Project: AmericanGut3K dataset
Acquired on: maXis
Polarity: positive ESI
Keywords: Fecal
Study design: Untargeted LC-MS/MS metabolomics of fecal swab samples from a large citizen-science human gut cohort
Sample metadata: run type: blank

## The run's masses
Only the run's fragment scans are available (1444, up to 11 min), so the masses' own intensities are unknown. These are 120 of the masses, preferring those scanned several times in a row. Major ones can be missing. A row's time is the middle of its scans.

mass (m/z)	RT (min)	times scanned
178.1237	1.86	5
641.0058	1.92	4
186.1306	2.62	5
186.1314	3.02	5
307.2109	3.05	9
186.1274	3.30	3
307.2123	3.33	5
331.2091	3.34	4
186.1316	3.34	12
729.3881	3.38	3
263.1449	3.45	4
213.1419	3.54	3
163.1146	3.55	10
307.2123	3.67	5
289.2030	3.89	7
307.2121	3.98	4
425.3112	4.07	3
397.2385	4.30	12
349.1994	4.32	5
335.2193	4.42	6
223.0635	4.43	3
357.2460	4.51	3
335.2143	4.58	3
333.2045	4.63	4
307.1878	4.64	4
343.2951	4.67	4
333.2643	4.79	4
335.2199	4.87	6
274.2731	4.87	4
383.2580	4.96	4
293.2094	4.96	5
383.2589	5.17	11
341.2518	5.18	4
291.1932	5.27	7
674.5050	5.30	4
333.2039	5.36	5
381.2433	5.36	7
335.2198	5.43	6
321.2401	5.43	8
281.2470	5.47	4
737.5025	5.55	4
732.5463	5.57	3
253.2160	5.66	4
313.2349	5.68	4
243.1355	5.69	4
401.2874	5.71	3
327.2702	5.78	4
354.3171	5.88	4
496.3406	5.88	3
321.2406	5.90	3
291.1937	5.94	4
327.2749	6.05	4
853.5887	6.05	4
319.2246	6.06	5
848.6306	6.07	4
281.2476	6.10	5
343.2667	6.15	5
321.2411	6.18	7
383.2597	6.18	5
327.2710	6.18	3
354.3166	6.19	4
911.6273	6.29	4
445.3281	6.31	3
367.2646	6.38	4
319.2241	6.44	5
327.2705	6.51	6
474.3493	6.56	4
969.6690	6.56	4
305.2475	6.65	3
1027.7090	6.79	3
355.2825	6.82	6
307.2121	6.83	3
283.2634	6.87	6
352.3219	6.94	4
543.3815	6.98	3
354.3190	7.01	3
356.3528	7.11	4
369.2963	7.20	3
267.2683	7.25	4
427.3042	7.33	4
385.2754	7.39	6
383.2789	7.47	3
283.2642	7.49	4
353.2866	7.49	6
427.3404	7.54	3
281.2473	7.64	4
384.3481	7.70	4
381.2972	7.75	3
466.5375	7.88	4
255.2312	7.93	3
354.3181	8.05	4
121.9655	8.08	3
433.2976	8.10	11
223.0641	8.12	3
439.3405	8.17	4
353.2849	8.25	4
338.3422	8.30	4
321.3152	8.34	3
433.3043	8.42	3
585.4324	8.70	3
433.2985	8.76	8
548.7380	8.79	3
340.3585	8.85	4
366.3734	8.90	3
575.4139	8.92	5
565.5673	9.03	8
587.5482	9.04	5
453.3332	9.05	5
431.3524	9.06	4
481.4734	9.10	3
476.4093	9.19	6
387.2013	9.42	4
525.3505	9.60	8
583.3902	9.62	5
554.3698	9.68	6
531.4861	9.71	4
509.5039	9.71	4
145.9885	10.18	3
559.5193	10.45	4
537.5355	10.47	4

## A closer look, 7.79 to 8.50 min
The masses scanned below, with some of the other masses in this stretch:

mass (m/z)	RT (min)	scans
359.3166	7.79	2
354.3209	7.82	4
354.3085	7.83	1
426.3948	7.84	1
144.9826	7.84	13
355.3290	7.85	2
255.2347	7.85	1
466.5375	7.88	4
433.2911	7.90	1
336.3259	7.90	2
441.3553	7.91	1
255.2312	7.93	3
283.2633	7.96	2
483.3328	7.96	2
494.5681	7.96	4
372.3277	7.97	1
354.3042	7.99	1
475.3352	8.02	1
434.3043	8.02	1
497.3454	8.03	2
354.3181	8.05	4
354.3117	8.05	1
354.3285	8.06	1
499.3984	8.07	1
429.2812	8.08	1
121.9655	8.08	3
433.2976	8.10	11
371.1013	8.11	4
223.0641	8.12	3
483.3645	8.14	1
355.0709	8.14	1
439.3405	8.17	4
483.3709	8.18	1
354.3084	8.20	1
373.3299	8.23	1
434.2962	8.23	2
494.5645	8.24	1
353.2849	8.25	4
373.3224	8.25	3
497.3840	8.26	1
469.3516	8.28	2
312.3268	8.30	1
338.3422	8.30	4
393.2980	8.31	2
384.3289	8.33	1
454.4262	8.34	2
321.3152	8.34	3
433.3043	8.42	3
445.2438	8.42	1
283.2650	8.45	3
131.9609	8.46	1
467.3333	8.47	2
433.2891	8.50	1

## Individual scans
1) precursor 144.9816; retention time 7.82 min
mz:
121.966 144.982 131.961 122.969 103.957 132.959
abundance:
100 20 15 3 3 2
Likely inorganic or metal-containing ion. Confidence 0.80.

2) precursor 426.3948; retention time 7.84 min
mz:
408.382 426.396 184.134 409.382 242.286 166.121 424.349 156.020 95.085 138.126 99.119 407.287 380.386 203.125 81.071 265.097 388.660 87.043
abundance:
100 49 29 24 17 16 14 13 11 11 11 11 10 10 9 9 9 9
Best ion formula, uncertain: C26H52NO3+. Confidence 0.88.
Fragment ions: 81.071 C6H9+; 87.043 C4H7O2+; 95.085 C7H11+; 166.121 C10H16NO+; 184.134 C10H18NO2+; 380.386 C25H50NO+ (loss of CH2O2); 408.382 C26H50NO2+ (loss of H2O); 426.396 C26H52NO3+ precursor

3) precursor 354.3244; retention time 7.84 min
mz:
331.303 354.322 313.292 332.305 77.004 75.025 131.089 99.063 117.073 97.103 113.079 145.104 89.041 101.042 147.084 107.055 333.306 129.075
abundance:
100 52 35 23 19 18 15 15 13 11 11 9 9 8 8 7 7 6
Unknown.

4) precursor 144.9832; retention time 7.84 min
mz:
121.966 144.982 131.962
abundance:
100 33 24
Likely inorganic or metal-containing ion. Confidence 0.80.

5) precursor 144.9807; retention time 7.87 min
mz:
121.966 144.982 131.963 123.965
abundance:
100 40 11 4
Likely inorganic or metal-containing ion. Confidence 0.80.

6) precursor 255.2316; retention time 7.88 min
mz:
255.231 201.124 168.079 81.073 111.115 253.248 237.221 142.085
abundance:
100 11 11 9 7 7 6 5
Likely formula C16H30O2 ([M+H]+, ion C16H31O2+).

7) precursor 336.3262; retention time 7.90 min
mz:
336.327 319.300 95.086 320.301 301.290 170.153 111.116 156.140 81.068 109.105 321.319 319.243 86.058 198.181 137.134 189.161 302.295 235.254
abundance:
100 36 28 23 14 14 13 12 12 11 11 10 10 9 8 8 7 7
Composition C22H42NO+; not identified further. A better scan would help confirm this.

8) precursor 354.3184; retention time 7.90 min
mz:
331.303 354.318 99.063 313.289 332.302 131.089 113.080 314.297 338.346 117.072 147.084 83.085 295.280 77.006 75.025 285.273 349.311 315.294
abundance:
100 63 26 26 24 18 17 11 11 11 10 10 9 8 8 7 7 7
By mass alone: 83.085 C6H11+.

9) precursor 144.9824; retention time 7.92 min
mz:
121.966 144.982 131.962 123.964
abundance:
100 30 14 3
Likely inorganic or metal-containing ion. Confidence 0.80.

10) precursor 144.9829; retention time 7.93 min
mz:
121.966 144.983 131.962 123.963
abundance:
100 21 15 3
Likely inorganic or metal-containing ion. Confidence 0.80.

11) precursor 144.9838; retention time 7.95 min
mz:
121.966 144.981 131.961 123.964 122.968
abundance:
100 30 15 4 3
Likely inorganic or metal-containing ion. Confidence 0.80.

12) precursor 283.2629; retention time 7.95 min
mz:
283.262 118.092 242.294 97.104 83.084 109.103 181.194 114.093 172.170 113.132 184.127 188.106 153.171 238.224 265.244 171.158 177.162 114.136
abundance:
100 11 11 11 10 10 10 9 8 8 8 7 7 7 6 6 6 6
Likely formula C18H34O2 ([M+H]+, ion C18H35O2+).

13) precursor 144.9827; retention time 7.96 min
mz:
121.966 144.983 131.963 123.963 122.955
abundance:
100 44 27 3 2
Likely inorganic or metal-containing ion. Confidence 0.80.

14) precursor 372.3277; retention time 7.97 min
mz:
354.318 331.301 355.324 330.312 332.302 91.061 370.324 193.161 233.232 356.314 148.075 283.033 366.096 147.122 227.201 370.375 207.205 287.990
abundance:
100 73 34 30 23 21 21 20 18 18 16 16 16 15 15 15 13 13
Precursor loses H2O to 354.318.

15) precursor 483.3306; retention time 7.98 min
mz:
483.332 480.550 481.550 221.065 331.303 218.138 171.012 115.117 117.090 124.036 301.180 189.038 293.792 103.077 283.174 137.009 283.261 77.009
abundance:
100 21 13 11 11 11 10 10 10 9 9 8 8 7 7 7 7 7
Best ion formula, uncertain: C25H48NaO7+. This ion alone may not settle the call.

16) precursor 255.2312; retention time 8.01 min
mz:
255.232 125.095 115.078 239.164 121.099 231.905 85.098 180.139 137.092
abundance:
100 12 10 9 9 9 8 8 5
Likely formula C16H30O2 ([M+H]+, ion C16H31O2+).

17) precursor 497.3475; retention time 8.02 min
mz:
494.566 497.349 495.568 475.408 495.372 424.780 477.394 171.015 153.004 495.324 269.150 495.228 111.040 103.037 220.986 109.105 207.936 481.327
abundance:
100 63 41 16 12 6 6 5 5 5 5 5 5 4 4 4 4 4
Best ion formula, uncertain: C28H49O7+. A better scan would help confirm this. Some main peaks are unassigned, so the spectrum may be mixed.

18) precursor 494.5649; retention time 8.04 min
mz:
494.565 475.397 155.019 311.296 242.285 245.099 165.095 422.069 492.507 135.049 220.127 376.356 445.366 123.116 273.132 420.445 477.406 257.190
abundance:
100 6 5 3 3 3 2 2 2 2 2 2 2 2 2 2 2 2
Best ion formula, uncertain: C34H72N+.

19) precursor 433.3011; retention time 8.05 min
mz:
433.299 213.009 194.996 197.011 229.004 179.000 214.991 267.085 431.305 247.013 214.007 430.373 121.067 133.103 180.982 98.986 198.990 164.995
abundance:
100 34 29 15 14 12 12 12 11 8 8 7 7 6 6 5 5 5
Unknown.

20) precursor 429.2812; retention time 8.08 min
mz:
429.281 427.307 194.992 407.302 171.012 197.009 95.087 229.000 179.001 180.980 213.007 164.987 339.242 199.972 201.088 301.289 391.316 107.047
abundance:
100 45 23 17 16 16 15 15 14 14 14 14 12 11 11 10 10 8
Best ion formula, uncertain: C21H42NaO7+. This ion alone may not settle the call. Some main peaks are unassigned, so the spectrum may be mixed.

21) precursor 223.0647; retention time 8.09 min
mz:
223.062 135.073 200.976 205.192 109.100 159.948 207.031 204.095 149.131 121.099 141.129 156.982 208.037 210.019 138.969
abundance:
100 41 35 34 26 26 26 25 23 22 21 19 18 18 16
Best ion formula, uncertain: C9H19S3+. A better scan would help confirm this. Some main peaks are unassigned, so the spectrum may be mixed.

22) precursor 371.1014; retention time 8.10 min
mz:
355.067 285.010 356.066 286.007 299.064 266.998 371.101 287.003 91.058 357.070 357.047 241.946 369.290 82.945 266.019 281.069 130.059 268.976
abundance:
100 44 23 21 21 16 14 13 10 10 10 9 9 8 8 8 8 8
Likely siloxane background ion. Confidence 0.95.

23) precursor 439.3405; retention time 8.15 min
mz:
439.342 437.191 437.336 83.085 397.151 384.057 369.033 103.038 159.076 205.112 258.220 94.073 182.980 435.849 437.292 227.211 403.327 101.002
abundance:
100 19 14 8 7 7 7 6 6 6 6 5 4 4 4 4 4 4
Best ion formula, uncertain: C24H48NaO5+. This ion alone may not settle the call.

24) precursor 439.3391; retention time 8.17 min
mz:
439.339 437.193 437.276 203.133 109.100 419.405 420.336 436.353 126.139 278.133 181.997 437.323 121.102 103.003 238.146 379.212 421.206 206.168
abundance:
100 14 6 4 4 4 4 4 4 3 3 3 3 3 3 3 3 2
Composition C24H48NaO5+; not identified further. This ion alone may not settle the call.

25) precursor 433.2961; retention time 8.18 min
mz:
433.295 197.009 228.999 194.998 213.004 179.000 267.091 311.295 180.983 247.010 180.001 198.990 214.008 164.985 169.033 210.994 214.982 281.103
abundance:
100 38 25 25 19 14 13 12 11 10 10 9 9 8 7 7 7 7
Unassigned.

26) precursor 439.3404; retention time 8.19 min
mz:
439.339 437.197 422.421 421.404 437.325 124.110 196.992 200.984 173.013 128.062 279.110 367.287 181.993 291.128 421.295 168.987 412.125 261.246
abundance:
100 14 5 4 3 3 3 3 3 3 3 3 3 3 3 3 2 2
Best ion formula, uncertain: C24H48NaO5+. This ion alone may not settle the call.

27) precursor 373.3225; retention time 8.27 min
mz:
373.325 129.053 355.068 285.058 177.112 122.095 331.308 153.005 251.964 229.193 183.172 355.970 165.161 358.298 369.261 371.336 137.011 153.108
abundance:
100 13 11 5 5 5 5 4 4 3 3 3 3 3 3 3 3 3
By mass alone: 122.095 C8H12N+.

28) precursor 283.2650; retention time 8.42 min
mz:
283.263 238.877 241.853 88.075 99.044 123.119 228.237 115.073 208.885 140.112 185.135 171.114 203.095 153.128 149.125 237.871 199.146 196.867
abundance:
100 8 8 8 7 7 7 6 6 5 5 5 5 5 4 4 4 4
Best ion formula, uncertain: C18H35O2+. A better scan would help confirm this.

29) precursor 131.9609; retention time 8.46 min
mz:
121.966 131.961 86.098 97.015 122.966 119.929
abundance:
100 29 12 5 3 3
Likely inorganic or metal-containing ion. Confidence 0.80.

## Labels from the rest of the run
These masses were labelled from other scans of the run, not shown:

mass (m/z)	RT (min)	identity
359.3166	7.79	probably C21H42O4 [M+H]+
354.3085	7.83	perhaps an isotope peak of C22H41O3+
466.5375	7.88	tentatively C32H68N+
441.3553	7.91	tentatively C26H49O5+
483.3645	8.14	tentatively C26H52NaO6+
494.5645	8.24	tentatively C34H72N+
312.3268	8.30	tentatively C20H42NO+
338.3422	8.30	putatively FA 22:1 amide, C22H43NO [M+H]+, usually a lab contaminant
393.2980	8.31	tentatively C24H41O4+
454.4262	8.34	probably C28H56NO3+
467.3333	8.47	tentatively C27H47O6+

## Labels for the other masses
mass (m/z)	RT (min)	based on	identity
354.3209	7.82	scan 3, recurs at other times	unknown (perhaps background, or a peak's tail)
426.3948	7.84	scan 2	tentatively C26H52NO3+
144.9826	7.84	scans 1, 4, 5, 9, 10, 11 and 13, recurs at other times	probably an inorganic or metal-containing ion (perhaps background, or a peak's tail)
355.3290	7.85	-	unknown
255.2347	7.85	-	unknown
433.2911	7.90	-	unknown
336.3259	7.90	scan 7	probably C22H42NO+
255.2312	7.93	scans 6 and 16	probably C16H30O2 [M+H]+
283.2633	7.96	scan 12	probably C18H34O2 [M+H]+
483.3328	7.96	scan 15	tentatively C25H48NaO7+
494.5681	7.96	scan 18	tentatively C34H72N+
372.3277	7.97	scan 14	unknown
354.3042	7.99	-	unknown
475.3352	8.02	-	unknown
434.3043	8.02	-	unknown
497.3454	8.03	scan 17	tentatively C28H49O7+ (the spectrum may be mixed)
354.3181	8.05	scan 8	unknown
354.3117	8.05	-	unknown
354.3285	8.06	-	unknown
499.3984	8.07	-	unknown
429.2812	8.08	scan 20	tentatively C21H42NaO7+ (the spectrum may be mixed)
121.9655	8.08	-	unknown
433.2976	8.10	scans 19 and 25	unknown
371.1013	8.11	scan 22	probably a siloxane background ion
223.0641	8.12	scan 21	tentatively C9H19S3+ (the spectrum may be mixed)
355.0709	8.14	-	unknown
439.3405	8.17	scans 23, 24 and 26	tentatively C24H48NaO5+
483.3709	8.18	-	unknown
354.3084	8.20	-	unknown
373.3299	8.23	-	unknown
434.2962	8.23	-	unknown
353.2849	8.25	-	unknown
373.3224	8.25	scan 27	unknown
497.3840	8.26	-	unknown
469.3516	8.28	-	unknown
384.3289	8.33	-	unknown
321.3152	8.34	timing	probably [M+H-NH3]+ of the molecule that gives 338.3422 (putatively FA 22:1 amide), usually a lab contaminant
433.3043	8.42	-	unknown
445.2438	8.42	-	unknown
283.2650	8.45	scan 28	tentatively C18H35O2+
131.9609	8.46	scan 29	probably an inorganic or metal-containing ion
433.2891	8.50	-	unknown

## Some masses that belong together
- At 8.30 min, 2 masses probably come from one molecule, putatively FA 22:1 amide (C22H43NO), usually a lab contaminant: 338.3422 [M+H]+ and 321.3152 [M+H-NH3]+.